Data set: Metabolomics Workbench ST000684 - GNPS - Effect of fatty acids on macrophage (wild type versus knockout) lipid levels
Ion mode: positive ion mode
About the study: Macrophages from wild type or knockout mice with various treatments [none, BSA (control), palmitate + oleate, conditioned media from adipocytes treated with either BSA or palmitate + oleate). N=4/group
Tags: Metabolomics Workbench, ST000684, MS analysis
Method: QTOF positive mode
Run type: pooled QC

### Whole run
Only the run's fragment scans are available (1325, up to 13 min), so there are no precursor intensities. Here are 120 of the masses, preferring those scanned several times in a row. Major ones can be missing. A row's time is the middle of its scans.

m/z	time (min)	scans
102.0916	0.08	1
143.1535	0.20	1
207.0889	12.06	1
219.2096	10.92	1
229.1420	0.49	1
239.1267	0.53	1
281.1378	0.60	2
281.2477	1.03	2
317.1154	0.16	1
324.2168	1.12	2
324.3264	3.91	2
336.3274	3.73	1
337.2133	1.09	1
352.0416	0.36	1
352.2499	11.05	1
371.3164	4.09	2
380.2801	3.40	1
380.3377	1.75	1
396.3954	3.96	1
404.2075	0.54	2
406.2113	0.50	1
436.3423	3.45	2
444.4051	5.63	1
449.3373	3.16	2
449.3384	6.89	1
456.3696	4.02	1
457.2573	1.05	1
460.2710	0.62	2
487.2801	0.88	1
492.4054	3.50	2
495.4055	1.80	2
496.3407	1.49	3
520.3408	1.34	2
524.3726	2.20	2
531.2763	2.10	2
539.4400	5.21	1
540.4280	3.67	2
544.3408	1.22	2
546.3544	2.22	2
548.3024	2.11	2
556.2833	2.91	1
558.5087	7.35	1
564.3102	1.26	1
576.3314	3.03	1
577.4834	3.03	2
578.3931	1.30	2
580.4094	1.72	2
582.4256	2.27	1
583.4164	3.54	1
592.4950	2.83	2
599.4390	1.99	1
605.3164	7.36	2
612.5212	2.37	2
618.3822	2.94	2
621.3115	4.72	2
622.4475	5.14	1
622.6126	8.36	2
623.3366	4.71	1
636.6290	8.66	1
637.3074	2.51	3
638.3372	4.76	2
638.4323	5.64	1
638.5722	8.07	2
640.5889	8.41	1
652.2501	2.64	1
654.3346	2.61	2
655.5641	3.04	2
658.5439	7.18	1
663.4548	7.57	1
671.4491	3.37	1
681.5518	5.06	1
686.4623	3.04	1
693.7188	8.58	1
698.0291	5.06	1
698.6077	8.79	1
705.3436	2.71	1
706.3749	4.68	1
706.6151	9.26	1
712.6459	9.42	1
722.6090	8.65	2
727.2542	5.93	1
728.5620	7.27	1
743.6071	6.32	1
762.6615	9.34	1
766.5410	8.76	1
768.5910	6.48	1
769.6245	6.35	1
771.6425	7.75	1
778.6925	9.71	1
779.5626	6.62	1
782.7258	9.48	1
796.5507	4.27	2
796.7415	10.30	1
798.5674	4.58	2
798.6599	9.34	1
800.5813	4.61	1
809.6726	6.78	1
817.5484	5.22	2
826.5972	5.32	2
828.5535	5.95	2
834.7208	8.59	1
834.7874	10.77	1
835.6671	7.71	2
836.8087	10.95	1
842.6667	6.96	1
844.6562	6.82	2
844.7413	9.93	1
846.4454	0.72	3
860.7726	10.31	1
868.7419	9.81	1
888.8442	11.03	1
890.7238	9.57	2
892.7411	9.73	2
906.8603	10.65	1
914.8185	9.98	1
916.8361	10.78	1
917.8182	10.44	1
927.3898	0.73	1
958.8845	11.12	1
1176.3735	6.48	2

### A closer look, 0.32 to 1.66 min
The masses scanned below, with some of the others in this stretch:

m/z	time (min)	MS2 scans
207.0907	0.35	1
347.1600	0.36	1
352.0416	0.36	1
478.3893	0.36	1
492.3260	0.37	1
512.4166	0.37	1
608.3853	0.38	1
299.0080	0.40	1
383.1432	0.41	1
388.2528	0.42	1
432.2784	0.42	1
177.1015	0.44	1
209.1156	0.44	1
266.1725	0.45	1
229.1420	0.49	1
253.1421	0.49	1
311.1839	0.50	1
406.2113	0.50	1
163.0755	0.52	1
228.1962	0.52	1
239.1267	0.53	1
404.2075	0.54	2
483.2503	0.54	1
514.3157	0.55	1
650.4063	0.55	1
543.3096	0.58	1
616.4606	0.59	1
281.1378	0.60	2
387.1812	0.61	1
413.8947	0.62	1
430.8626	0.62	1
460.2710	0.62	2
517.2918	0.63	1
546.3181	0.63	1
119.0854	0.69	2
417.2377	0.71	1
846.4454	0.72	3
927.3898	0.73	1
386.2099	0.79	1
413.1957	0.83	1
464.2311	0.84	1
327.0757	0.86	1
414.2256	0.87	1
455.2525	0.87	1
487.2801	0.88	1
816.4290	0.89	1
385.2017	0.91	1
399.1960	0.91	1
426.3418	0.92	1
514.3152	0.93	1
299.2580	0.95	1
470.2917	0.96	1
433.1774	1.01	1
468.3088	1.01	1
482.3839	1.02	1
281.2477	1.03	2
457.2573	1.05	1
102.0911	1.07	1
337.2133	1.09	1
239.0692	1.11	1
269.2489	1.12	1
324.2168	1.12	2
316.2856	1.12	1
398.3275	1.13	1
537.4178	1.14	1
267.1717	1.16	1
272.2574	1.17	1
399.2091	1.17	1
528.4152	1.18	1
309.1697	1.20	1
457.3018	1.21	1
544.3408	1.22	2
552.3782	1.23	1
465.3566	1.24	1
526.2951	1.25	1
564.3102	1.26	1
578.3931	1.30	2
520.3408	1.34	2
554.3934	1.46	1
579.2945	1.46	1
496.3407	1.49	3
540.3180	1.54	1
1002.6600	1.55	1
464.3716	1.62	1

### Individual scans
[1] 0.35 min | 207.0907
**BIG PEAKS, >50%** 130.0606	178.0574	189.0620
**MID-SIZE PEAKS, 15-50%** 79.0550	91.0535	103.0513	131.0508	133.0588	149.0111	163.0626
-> Fragments with one fitting formula: 79.0550 C6H7+.

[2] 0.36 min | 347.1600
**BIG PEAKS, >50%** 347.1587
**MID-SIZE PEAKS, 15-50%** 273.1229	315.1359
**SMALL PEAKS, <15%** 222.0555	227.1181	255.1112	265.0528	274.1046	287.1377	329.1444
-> Neutral losses: C2H4O2 to 287.1377.

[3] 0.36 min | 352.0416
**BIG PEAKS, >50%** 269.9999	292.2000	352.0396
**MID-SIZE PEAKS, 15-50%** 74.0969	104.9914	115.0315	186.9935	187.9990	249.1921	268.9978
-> The ion is C14H14N3O4S2+.

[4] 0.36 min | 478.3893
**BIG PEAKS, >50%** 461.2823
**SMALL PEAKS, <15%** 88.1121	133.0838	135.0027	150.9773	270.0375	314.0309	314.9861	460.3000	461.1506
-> Fragments with one fitting formula: 88.1121 C5H14N+.

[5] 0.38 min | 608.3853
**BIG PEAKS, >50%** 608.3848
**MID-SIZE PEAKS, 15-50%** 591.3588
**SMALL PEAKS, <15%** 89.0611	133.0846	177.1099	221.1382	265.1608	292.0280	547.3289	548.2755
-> Tentatively HO-PEG13-OH, OCCOCCOCCOCCOCCOCCOCCOCCOCCOCCOCCOCCOCCO (C26H54O14, [M+NH4]+). (p = 0.66). Likely class: Organooxygen compounds.
Ranked candidates for C26H54O14 [M+NH4]+: 0.66 HO-PEG13-OH, OCCOCCOCCOCCOCCOCCOCCOCCOCCOCCOCCOCCOCCO; 0.34 not listed
Peak assignments: 133.0846 C6H13O3+; 221.1382 C10H21O5+; 547.3289 C24H51O13+ (C2H7NO lost); 591.3588 C26H55O14+ (NH3 lost); 608.3848 C26H58NO14+ (precursor)

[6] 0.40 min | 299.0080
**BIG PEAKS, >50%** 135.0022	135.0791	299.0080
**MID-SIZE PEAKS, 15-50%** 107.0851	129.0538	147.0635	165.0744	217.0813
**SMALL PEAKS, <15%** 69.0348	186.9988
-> Unknown.

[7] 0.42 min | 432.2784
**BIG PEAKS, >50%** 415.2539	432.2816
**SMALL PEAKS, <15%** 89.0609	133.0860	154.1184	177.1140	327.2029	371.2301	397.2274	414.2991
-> Likely Nonaethylene glycol, OCCOCCOCCOCCOCCOCCOCCOCCOCCO (C18H38O10, [M+NH4]+). (p = 0.84). Likely class: Organooxygen compounds.
Ranked candidates for C18H38O10 [M+NH4]+: 0.84 Nonaethylene glycol, OCCOCCOCCOCCOCCOCCOCCOCCOCCO; 0.16 not listed
Peak assignments: 133.0860 C6H13O3+; 415.2539 C18H39O10+ (NH3 lost); 432.2816 C18H42NO10+ (precursor)

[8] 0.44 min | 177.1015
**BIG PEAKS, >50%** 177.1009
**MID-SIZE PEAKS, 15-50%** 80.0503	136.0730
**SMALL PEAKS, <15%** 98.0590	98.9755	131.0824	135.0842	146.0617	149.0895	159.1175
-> Ion formula probably C10H13N2O+. This spectrum alone may not be enough to confirm it.

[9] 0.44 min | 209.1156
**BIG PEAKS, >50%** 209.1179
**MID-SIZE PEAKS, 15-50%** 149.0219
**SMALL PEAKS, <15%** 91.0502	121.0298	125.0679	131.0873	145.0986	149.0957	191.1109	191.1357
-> Neutral losses: CH2O2 + H2O to 145.0986.

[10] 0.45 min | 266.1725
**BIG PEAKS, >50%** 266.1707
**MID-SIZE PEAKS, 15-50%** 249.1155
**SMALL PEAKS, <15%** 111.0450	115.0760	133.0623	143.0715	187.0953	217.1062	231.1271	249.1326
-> Fragments with one fitting formula: 115.0760 C6H11O2+.

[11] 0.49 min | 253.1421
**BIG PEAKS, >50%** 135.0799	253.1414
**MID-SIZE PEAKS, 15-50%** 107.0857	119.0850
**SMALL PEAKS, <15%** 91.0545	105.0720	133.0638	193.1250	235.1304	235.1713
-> Likely formula C14H20O4 ([M+H]+, ion C14H21O4+). (p = 0.88). Likely class: Benzene and substituted derivatives.
Ranked candidates for C14H20O4 [M+H]+: 0.40 Cc1ccc(C2OCC(CO)(CO)CO2)cc1C; 0.60 not listed
Peak assignments: 91.0545 C7H7+ (C7H14O4 lost); 107.0857 C8H11+ (C6H10O4 lost); 119.0850 C9H11+ (C5H10O4 lost); 133.0638 C9H9O+ (C5H12O3 lost); 135.0799 C9H11O+ (C5H10O3 lost); 253.1414 C14H21O4+ (precursor)

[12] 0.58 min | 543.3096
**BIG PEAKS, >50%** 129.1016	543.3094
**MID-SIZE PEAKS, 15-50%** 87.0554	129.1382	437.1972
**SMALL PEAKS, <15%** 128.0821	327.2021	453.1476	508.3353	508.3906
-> Fragments with one fitting formula: 129.1382 C7H17N2+, 87.0554 C3H7N2O+.

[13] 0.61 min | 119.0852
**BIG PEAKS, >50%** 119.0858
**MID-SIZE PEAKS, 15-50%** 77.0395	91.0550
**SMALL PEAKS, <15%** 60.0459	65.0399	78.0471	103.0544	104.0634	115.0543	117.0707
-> Ion formula probably C9H11+. May be an in-source fragment.

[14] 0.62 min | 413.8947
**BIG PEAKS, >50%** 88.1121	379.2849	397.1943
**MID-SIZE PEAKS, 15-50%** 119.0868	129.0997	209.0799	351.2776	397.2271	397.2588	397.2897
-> Fragments with one fitting formula: 88.1121 C5H14N+.

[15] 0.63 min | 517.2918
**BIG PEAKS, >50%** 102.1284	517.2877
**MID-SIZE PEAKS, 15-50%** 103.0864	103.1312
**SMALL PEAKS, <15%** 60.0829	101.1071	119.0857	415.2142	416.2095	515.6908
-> Fragments with one fitting formula: 103.0864 C4H11N2O+, 102.1284 C6H16N+, 101.1071 C5H13N2+. Ranked ion formulas (unconfirmed): C28H41N2O7+, score 0.14.

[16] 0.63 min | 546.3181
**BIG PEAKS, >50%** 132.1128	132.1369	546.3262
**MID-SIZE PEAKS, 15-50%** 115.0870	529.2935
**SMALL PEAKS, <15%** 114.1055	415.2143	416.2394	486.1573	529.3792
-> Fragments with one fitting formula: 132.1369 C7H18NO+, 132.1128 C5H14N3O+, 115.0870 C5H11N2O+.

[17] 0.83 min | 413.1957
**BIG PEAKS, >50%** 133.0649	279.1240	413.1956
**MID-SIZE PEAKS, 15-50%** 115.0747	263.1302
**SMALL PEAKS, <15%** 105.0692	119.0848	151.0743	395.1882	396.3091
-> Fragments with one fitting formula: 119.0848 C9H11+, 105.0692 C8H9+. Ranked ion formulas (unconfirmed): C16H33N2O8S+, score 0.15.

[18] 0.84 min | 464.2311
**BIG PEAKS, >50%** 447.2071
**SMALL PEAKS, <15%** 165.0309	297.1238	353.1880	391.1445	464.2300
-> Ranked ion formulas (unconfirmed): C30H30N3O2+, score 0.23.

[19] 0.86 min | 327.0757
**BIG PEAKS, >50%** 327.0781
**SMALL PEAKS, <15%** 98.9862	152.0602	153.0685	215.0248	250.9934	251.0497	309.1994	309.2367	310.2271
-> Unassigned.

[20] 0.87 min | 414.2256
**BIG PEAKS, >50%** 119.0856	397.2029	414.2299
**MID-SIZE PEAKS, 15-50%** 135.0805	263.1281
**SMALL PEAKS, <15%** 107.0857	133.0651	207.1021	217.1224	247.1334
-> Fragments with one fitting formula: 135.0805 C9H11O+, 119.0856 C9H11+, 107.0857 C8H11+.

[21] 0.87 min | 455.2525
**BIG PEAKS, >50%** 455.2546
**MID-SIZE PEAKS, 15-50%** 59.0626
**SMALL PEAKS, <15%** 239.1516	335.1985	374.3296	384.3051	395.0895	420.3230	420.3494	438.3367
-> Ion formula probably C26H35N2O5+. This ion alone may not settle the call.

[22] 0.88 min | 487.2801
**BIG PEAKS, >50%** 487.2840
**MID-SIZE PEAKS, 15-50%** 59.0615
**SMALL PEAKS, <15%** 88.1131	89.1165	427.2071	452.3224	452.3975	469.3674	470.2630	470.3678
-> Unknown.

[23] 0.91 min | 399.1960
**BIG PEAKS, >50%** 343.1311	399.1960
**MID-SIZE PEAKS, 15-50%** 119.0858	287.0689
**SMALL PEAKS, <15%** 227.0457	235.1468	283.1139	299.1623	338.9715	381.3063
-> Neutral losses: C4H8 to 343.1311. Fragments with one fitting formula: 119.0858 C9H11+. Ranked ion formulas (unconfirmed): C19H31N2O5S+, score 0.28.

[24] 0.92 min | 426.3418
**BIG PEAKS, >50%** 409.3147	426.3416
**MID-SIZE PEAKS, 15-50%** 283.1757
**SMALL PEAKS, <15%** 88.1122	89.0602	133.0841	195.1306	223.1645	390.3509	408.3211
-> Likely formula C21H44O7 ([M+NH4]+, ion C21H48NO7+). (p = 0.87). Likely class: Organooxygen compounds.
Ranked candidates for C21H44O7 [M+NH4]+: 0.45 CCCCCCCCCOCCOCCOCCOCCOCCOCCO; 0.55 not listed
Peak assignments: 89.0602 C4H9O2+; 283.1757 C12H27O7+ (C9H21N lost); 409.3147 C21H45O7+ (NH3 lost); 426.3416 C21H48NO7+ (precursor)

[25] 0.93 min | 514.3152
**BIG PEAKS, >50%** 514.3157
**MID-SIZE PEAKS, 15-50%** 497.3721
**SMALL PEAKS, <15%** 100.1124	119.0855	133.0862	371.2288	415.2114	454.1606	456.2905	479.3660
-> Fragments with one fitting formula: 133.0862 C6H13O3+, 119.0855 C9H11+, 100.1124 C6H14N+. Possible markers: 133.0862 (polyethylene glycol unit).

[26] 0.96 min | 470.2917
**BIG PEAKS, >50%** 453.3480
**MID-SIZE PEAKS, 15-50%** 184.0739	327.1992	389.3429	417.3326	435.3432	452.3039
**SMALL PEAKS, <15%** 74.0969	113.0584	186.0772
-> Fragments with one fitting formula: 74.0969 C4H12N+.

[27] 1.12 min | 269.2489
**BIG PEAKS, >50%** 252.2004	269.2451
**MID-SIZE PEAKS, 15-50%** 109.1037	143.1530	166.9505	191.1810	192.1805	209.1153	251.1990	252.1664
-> No annotation.

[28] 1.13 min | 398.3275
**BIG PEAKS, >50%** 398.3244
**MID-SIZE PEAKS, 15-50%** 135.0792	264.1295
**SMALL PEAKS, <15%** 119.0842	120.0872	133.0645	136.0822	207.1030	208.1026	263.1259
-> Ion formula probably C23H44NO4+.

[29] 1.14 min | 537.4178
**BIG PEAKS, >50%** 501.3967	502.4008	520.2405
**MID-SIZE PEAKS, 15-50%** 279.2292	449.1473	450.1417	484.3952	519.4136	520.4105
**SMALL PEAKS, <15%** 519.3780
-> Ion formula probably C32H57O6+. This scan alone may not settle the call.

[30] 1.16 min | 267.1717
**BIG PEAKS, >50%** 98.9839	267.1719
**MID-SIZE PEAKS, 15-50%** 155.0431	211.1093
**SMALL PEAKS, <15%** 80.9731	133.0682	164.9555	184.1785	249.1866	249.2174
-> Tentatively Tributyl phosphate, CCCCOP(=O)(OCCCC)OCCCC (C12H27O4P, [M+H]+). This scan alone may not settle the call. (p = 0.53).
Ranked candidates for C12H27O4P [M+H]+: 0.53 Tributyl phosphate, CCCCOP(=O)(OCCCC)OCCCC; 0.04 Triisobutyl phosphate, CC(C)COP(=O)(OCC(C)C)OCC(C)C; 0.43 not listed
Peak assignments: 80.9731 H2O3P+ (C12H26O lost); 98.9839 H4O4P+ (C12H24 lost); 211.1093 C8H20O4P+ (C4H8 lost); 267.1719 C12H28O4P+ (precursor)

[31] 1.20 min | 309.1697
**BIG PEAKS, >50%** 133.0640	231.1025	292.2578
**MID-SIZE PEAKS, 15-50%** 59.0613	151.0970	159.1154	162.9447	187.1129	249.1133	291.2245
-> Fragments with one fitting formula: 59.0613 C2H7N2+.

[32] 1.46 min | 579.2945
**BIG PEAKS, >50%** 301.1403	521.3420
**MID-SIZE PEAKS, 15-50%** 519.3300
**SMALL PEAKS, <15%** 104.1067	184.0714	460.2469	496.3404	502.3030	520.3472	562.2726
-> The ion is C32H44NaO8+. This scan alone may not settle the call. (p = 0.93).
Peak assignments: 301.1403 C16H22NaO4+

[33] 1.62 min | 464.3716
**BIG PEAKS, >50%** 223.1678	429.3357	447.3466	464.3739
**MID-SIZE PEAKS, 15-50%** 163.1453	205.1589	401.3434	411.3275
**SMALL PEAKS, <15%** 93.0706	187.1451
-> Likely formula C28H46O4 ([M+NH4]+, ion C28H50NO4+). (p = 0.77).
Peak assignments: 93.0706 C7H9+; 205.1589 C14H21O+; 223.1678 C14H23O2+; 411.3275 C28H43O2+ (2 H2O + NH3 lost); 429.3357 C28H45O3+ (H2O + NH3 lost); 447.3466 C28H47O4+ (NH3 lost); 464.3739 C28H50NO4+ (precursor)

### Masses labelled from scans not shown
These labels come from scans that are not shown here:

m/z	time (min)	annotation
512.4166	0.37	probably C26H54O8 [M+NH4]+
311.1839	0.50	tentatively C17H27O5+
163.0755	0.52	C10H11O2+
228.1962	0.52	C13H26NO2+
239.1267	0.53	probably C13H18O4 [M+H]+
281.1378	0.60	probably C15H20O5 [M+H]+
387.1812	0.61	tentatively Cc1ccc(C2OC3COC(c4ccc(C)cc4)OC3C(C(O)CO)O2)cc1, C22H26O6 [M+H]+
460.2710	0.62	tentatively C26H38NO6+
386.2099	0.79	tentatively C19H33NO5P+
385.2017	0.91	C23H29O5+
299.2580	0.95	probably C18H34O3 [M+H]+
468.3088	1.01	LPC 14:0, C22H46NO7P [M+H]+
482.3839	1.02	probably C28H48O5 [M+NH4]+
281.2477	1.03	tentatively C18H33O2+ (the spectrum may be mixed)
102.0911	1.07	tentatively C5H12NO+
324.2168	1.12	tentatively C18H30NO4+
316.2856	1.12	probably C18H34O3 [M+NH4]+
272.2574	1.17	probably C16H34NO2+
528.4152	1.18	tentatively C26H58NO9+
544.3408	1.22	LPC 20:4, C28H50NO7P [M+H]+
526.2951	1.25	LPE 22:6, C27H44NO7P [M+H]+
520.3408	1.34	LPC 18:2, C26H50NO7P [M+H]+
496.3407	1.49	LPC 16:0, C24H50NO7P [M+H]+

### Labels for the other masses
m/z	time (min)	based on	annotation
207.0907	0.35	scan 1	unassigned
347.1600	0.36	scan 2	unassigned
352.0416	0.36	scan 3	probably C14H14N3O4S2+
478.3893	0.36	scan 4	unassigned
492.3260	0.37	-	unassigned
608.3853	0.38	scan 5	tentatively HO-PEG13-OH, C26H54O14 [M+NH4]+, usually a lab contaminant
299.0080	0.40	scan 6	unassigned
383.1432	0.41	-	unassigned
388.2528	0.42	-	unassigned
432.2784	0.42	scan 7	likely Nonaethylene glycol, C18H38O10 [M+NH4]+, usually a lab contaminant
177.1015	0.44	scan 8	tentatively C10H13N2O+
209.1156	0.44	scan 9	unassigned
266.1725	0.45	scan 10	unassigned
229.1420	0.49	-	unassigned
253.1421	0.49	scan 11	probably C14H20O4 [M+H]+
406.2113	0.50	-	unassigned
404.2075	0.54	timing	probably [M+NH4]+ of the molecule that gives 387.1812 (C22H26O6)
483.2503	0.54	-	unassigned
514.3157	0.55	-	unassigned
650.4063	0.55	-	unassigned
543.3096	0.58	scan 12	unassigned
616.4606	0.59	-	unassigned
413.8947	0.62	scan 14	unassigned
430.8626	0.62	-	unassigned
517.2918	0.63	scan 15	unassigned
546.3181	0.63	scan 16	unassigned
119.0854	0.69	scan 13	tentatively C9H11+
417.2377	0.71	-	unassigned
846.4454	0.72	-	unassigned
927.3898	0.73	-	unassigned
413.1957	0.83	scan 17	unassigned
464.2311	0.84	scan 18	unassigned
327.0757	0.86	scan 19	unassigned
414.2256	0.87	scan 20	unassigned
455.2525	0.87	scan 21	tentatively C26H35N2O5+
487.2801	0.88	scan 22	unassigned
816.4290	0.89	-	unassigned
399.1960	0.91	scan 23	unassigned
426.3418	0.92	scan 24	probably C21H44O7 [M+NH4]+
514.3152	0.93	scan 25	unassigned
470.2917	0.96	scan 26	unassigned
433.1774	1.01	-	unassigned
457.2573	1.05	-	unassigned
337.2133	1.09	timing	probably [M+K]+ of the molecule that gives 316.2856 (C18H34O3)
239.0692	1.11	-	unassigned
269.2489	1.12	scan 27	unassigned
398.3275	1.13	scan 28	tentatively C23H44NO4+
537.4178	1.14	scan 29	tentatively C32H57O6+
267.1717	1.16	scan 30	tentatively Tributyl phosphate, C12H27O4P [M+H]+, usually a lab contaminant
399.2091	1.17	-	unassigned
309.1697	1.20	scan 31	unassigned
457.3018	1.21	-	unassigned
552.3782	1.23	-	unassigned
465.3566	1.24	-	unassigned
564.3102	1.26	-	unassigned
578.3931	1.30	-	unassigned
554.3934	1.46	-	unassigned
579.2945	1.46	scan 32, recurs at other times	probably C32H44NaO8+ (perhaps background, or a peak's tail)
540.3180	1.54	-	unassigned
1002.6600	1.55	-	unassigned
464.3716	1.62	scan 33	probably C28H46O4 [M+NH4]+

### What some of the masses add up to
- At 0.61 min, 2 masses probably come from one molecule, tentatively Cc1ccc(C2OC3COC(c4ccc(C)cc4)OC3C(C(O)CO)O2)cc1 (C22H26O6): 387.1812 [M+H]+ and 404.2075 [M+NH4]+.
- At 1.12 min, 2 masses probably come from one molecule, C18H34O3: 316.2856 [M+NH4]+ and 337.2133 [M+K]+.